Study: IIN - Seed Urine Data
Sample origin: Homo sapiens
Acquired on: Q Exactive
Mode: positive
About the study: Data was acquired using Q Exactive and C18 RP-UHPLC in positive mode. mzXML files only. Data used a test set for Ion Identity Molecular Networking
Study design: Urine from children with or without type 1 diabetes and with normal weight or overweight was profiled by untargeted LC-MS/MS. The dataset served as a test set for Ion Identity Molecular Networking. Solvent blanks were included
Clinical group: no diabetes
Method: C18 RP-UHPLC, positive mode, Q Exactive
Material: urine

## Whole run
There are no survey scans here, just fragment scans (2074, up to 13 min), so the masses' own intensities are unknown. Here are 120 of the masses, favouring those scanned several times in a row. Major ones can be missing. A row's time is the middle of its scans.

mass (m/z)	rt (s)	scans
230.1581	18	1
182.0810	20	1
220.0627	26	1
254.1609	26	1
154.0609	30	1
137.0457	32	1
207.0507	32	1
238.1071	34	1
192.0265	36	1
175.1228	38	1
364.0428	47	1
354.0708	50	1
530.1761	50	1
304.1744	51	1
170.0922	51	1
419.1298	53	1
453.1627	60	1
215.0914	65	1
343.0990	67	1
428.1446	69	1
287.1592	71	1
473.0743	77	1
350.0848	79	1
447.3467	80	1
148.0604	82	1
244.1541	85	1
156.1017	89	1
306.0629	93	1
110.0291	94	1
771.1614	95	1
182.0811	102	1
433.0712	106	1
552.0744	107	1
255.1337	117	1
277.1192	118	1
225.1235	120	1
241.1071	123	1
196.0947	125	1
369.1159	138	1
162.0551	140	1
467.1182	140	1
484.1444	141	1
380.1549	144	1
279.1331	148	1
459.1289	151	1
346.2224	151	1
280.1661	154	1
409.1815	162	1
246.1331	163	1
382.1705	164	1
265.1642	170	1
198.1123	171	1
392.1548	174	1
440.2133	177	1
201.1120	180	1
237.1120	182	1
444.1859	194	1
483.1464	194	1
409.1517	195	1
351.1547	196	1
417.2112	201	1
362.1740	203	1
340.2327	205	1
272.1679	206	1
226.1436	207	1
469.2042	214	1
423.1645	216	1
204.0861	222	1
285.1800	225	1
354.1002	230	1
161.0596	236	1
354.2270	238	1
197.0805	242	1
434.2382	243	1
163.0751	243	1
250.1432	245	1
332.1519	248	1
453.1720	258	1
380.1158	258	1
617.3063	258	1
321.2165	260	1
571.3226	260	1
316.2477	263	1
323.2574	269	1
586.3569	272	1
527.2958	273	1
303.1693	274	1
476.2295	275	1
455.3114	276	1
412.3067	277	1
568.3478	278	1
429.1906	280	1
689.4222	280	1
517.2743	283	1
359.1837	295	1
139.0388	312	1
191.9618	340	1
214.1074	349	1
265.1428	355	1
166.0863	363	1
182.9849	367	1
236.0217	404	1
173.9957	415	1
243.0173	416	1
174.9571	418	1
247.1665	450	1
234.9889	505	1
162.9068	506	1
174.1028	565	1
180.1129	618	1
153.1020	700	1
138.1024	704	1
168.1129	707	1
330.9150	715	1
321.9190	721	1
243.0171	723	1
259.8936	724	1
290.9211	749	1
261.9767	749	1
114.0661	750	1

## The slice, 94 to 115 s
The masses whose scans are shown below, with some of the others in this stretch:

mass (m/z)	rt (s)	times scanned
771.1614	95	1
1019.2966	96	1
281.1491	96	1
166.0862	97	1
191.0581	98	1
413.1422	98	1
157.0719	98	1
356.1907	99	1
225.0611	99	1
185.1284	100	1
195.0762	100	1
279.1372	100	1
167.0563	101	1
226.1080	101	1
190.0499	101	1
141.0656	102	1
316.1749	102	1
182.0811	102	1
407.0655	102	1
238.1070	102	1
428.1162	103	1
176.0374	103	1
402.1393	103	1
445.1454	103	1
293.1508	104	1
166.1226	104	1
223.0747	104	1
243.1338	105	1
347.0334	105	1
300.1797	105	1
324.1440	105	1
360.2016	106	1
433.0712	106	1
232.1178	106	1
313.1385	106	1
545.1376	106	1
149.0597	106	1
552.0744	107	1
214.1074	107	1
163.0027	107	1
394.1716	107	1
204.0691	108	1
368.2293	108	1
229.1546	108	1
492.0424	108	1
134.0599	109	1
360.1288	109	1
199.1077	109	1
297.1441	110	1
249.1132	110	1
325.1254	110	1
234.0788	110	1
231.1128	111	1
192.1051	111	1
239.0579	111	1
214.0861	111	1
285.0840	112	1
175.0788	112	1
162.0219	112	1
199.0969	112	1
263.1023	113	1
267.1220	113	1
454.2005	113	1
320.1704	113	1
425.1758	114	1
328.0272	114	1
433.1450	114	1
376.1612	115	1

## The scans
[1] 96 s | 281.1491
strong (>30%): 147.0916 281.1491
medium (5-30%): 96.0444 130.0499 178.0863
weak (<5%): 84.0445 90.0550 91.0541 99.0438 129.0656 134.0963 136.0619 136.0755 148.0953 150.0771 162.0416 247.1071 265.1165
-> Tentative composition C14H21N2O4+. The call may need more than this one scan.
Chance of each structure:
- 0.26 C[N+](C)(C)CC(=O)NC(Cc1ccc(O)cc1)C(=O)O as [M]+
- 0.05 Val-Tyr, CC(C)C(N)C(=O)NC(Cc1ccc(O)cc1)C(=O)O as [M+H]+
- 0.69 other

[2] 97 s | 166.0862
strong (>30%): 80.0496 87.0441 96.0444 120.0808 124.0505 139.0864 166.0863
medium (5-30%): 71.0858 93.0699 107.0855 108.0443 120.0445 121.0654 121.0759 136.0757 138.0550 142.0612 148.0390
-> Precursor loses C2H4 to 138.0550, CH2O to 136.0757, CH2O2 to 120.0808, C2H6O to 120.0445. Likely formula C9H11NO2 ([M+H]+, ion C9H12NO2+).

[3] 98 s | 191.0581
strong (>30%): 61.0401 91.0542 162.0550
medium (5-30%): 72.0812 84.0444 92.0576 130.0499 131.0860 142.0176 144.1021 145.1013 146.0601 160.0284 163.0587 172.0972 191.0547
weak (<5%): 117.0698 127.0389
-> Small ions: 84.0444 C4H6NO+, 72.0812 C4H10N+.

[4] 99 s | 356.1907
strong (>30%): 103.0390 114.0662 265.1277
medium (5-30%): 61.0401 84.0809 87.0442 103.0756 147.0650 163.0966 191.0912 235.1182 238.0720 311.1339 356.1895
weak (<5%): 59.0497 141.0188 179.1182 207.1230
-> Precursor loses C2H7N to 311.1339, C3H9NO2 to 265.1277. [M+NH4]+ of C14H26O9; best candidate, uncertain: CCOC(=O)COCCOCCOCCOCCOCC(=O)O. Likely class: Carboxylic acids and derivatives.
Chance of each structure for C14H26O9 [M+NH4]+:
- 0.68 CCOC(=O)COCCOCCOCCOCCOCC(=O)O
- 0.32 other

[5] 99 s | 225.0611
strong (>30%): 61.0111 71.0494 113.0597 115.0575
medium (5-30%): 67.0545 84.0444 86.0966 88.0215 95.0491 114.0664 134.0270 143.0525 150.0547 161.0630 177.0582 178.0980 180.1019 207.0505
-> Precursor loses H2O to 207.0505, CH4S to 177.0582. Likely formula C8H16O3S2 ([M+H]+, ion C8H17O3S2+).

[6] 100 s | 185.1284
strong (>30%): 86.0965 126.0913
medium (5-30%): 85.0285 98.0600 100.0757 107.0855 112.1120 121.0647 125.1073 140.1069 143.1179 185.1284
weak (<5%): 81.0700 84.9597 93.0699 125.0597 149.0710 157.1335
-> Precursor loses C2H2O to 143.1179, C2H4O2 to 125.1073. Likely formula C9H16N2O2 ([M+H]+, ion C9H17N2O2+).
Chance of each structure for C9H16N2O2 [M+H]+:
- 0.19 N-[3-(2-oxopyrrolidin-1-yl)propyl]acetamide, CC(=O)NCCCN1CCCC1=O
- 0.07 N-(4-acetamidobutyl)prop-2-enamide, C=CC(=O)NCCCCNC(C)=O (in silico)
- 0.74 other

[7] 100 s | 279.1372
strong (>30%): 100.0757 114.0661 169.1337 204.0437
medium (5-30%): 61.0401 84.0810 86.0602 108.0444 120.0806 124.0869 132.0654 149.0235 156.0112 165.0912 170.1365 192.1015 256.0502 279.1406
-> Tentative composition C11H23N2O4S+. Another ion of the same compound would help confirm this.

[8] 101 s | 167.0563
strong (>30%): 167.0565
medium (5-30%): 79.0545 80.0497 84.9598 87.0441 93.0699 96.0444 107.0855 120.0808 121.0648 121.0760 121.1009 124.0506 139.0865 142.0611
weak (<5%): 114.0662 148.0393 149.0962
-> Precursor loses HNCO to 124.0506. Likely formula C6H6N4O2 ([M+H]+, ion C6H7N4O2+).

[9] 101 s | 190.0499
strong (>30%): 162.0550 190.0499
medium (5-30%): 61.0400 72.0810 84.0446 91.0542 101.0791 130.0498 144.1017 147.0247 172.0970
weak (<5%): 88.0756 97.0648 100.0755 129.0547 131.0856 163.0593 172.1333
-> Precursor loses CO to 162.0550. Likely formula C10H7NO3 ([M+H]+, ion C10H8NO3+).
Chance of each structure for C10H7NO3 [M+H]+:
- 0.35 Kynurenic acid, O=C(O)c1cc(=O)c2ccccc2[nH]1
- 0.04 8-hydroxy-2-quinolinecarboxylic acid, O=C(O)c1ccc2cccc(O)c2n1
- 0.61 other

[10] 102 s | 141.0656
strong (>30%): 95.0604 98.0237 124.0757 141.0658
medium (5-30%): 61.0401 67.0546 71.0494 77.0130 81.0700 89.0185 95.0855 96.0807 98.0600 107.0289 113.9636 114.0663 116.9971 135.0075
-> Precursor loses HNCO to 98.0600, CH2O2 to 95.0604. Peaks explained: 98.0600 C5H8NO+, 98.0237 C4H4NO2+, 95.0604 C5H7N2+, 77.0130 C4HN2+, 71.0494 C4H7O+, 67.0546 C5H7+. Likely formula C6H8N2O2 ([M+H]+, ion C6H9N2O2+).

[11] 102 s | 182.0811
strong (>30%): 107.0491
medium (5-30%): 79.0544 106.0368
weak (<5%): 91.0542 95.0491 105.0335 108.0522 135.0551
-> Ion formula C9H12NO3+; adduct and structure open.

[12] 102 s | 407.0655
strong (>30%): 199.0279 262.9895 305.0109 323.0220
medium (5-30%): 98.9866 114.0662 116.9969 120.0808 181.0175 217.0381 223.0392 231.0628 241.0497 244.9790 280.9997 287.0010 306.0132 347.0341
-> Small ions: 120.0808 C8H10N+, 114.0662 C4H8N3O+.

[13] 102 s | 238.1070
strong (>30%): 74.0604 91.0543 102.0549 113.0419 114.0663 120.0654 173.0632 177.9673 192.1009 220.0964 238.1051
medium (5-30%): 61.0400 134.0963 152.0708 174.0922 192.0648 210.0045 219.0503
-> Precursor loses H2O to 220.0964, CH2O2 to 192.1009, C2H6O to 192.0648, CH2O2 + H2O to 174.0922. Peaks explained: 220.0964 C12H14NO3+, 192.1009 C11H14NO2+, 120.0654 C4H10NO3+, 102.0549 C4H8NO2+, 91.0543 C7H7+, 74.0604 C3H8NO+. Tentatively phenylacetylthreonine, CC(O)C(NC(=O)Cc1ccccc1)C(=O)O or a related isomer (C12H15NO4, [M+H]+). Likely class: Carboxylic acids and derivatives.
Chance of each structure for C12H15NO4 [M+H]+:
- 0.20 phenylacetylthreonine, CC(O)C(NC(=O)Cc1ccccc1)C(=O)O
- 0.80 other

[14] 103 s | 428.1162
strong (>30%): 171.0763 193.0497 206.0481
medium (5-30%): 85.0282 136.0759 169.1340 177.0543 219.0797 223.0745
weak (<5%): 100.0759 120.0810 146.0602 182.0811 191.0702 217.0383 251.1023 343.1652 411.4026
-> Tentative composition C16H23NNaO11+. Another ion of the same compound would help confirm this.

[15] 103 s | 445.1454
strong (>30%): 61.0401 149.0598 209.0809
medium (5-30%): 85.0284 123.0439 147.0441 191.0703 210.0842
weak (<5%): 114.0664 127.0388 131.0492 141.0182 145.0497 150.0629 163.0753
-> Small ions: 123.0439 C7H7O2+, 85.0284 C4H5O2+. Formula candidates: C18H25N2O11+ 0.57. If right, neutral C18H24N2O11, [M+H]+.

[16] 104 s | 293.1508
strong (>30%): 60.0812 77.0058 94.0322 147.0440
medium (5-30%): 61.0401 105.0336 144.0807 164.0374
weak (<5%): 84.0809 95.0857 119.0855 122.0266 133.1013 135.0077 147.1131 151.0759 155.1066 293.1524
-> Likely formula C15H20N2O4 ([M+H]+, ion C15H21N2O4+). A better scan would help confirm this.

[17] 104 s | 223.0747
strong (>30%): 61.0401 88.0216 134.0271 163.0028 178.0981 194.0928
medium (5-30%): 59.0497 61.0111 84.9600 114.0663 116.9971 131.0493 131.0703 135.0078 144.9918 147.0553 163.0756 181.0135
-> Likely formula C7H14N2O4S ([M+H]+, ion C7H15N2O4S+).

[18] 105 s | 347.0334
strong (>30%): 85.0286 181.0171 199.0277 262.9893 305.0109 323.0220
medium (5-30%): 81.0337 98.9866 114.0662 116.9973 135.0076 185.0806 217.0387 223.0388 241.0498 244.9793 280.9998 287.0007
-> Small ions: 114.0662 C4H8N3O+, 85.0286 C4H5O2+, 81.0337 C5H5O+.

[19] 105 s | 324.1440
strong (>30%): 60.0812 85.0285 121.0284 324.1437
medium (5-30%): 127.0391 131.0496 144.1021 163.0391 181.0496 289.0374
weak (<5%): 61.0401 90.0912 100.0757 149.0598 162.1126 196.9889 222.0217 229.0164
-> Tentative composition C16H22NO6+.

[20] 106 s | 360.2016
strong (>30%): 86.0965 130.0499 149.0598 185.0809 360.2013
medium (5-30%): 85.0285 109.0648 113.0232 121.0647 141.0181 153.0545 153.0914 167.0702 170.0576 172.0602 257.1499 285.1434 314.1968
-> Precursor loses CH2O2 to 314.1968. Ion formula C17H30NO7+; adduct and structure open. A better scan would help confirm this.

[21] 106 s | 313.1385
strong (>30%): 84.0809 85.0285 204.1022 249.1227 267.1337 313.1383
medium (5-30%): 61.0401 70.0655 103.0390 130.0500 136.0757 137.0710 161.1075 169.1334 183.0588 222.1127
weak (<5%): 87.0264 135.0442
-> Precursor loses CH2O2 to 267.1337, CH2O2 + H2O to 249.1227. Tentative composition C14H21N2O6+. A better scan would help confirm this.

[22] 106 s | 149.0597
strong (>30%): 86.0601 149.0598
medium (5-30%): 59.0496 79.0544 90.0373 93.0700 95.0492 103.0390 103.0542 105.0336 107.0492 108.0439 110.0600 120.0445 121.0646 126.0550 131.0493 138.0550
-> Precursor loses H2O to 131.0493. Peaks explained: 131.0493 C9H7O+, 105.0336 C7H5O+. Ion formula C9H9O2+; adduct and structure open. Much of the strong signal is not assigned to this ion.

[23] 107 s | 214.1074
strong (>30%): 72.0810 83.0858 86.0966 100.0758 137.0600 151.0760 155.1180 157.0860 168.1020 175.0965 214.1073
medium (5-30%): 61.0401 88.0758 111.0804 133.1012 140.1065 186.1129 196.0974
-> Precursor loses H2O to 196.0974, CO to 186.1129, CH2O2 to 168.1020, C2H2O3 to 140.1065. Ion formula C10H16NO4+; adduct and structure open.

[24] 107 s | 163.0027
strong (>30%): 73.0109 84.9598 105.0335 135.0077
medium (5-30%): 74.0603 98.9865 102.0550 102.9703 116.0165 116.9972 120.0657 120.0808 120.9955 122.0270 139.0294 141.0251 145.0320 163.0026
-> Likely calcium adduct ion: CaC3H6N3ONa+.

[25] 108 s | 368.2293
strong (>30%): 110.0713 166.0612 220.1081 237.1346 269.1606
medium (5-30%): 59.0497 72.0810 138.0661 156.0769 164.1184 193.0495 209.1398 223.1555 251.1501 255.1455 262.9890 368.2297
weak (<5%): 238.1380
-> Peaks explained: 269.1606 C12H21N4O3+, 237.1346 C11H17N4O2+, 220.1081 C11H14N3O2+, 193.0495 C10H9O4+, 166.0612 C7H8N3O2+, 110.0713 C5H8N3+. Tentatively CC(C)CC(NC(=O)C(Cc1cnc[nH]1)NC(=O)C(N)C(C)C)C(=O)O or a related isomer (C17H29N5O4, [M+H]+). Likely class: Polypeptides.
Chance of each structure for C17H29N5O4 [M+H]+:
- 0.12 CCC(C)C(NC(=O)C(Cc1cnc[nH]1)NC(=O)C(N)C(C)C)C(=O)O
- 0.12 CC(C)CC(NC(=O)C(Cc1cnc[nH]1)NC(=O)C(N)C(C)C)C(=O)O
- 0.76 other

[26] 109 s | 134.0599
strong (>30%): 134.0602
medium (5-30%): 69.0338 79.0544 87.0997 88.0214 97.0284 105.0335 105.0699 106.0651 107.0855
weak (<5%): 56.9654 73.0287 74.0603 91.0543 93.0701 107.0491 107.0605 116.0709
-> Precursor loses HCN to 107.0491, CO to 106.0651, HNCO to 91.0543. Likely formula C8H7NO ([M+H]+, ion C8H8NO+).

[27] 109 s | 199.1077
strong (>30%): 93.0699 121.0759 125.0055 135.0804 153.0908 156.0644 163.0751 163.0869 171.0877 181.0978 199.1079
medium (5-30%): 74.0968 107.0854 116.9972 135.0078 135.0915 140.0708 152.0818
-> Precursor loses H2O to 181.0978, 2 H2O to 163.0869, CH2O2 + H2O to 135.0915. Ion formula C9H15N2O3+; adduct and structure open. Another ion of the same compound would help confirm this.

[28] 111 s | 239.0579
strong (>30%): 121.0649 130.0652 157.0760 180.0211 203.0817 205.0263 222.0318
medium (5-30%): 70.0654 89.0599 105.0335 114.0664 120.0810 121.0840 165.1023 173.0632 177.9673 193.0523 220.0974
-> Likely formula C11H11ClN2O2 ([M+H]+, ion C11H12ClN2O2+).

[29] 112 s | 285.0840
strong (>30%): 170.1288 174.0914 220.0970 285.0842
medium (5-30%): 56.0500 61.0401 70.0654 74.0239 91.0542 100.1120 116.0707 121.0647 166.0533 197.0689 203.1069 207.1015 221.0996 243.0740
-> Likely formula C13H14N2O4 ([M+Na]+, ion C13H14N2NaO4+). Likely class: Indoles and derivatives. Another ion of the same compound would help confirm this.

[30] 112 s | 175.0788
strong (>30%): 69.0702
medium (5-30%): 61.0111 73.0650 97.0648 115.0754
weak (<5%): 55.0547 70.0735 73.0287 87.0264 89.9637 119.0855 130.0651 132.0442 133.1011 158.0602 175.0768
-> Ion formula C8H15O2S+; adduct and structure open.

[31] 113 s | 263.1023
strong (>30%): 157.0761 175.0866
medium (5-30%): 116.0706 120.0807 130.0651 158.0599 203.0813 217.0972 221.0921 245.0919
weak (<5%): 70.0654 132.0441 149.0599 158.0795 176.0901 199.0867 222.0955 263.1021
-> Elutes with scan 29, and together they fit one molecule, C13H14N2O4, as [M+Na]+ there and [M+H]+ here. The ion is then C13H15N2O4+.

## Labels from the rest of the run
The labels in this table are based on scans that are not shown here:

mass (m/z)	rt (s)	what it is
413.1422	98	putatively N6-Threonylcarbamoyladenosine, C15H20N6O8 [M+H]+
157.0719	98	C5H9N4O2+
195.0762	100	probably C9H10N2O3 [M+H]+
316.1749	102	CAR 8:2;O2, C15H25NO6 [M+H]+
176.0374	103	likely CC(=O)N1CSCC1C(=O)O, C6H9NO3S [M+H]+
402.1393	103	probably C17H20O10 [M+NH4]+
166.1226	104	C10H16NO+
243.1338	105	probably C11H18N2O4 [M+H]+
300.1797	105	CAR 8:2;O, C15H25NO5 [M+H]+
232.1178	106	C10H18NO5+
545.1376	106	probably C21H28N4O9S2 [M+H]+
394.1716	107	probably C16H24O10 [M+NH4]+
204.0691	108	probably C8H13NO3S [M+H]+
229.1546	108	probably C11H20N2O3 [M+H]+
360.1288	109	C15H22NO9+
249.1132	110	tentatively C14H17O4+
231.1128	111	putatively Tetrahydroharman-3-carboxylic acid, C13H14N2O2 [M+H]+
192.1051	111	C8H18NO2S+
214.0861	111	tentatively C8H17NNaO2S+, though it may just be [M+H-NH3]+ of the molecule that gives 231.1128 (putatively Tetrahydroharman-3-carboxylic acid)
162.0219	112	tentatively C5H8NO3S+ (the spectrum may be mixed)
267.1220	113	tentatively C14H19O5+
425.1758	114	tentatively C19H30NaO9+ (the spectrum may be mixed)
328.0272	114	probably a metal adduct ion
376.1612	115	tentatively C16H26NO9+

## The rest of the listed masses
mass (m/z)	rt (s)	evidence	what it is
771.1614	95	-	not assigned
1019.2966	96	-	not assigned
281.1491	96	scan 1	tentatively C14H21N2O4+
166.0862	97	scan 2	probably C9H11NO2 [M+H]+
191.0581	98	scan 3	not assigned
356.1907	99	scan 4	tentatively CCOC(=O)COCCOCCOCCOCCOCC(=O)O, C14H26O9 [M+NH4]+, usually a lab contaminant
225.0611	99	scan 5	probably C8H16O3S2 [M+H]+
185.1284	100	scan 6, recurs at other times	probably C9H16N2O2 [M+H]+ (perhaps background, or a peak's tail)
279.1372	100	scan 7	tentatively C11H23N2O4S+
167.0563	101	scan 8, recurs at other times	probably C6H6N4O2 [M+H]+ (perhaps background, or a peak's tail)
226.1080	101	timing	probably [M+H-NH3]+ of the molecule that gives 243.1338 (C11H18N2O4)
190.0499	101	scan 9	probably C10H7NO3 [M+H]+
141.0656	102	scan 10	probably C6H8N2O2 [M+H]+
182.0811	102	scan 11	C9H12NO3+
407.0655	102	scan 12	not assigned
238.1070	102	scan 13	tentatively phenylacetylthreonine or an isomer, C12H15NO4 [M+H]+
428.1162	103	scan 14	tentatively C16H23NNaO11+
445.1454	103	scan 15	not assigned
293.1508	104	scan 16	probably C15H20N2O4 [M+H]+
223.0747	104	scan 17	probably C7H14N2O4S [M+H]+
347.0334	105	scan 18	not assigned
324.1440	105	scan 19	tentatively C16H22NO6+
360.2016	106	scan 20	probably C17H30NO7+
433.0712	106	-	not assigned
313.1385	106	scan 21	tentatively C14H21N2O6+
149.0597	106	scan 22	probably C9H9O2+ (the spectrum may be mixed)
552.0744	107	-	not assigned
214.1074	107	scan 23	C10H16NO4+
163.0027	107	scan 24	probably a calcium adduct ion
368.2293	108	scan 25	tentatively CC(C)CC(NC(=O)C(Cc1cnc[nH]1)NC(=O)C(N)C(C)C)C(=O)O or an isomer, C17H29N5O4 [M+H]+
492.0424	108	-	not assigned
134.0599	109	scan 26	probably C8H7NO [M+H]+
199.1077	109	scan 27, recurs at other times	probably C9H15N2O3+ (perhaps background, or a peak's tail)
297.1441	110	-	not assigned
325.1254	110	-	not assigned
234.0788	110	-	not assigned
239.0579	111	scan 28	probably C11H11ClN2O2 [M+H]+
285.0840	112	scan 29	probably C13H14N2O4 [M+Na]+
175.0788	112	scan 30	C8H15O2S+
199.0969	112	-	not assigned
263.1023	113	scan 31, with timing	probably [M+H]+ of the molecule that gives 285.0840 (C13H14N2O4)
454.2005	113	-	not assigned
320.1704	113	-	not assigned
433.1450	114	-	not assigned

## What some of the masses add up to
- At 105 s, 2 masses probably come from one molecule, C11H18N2O4: 243.1338 [M+H]+ and 226.1080 [M+H-NH3]+.
- At 112 s, 2 masses probably come from one molecule, C13H14N2O4: 285.0840 [M+Na]+ and 263.1023 [M+H]+.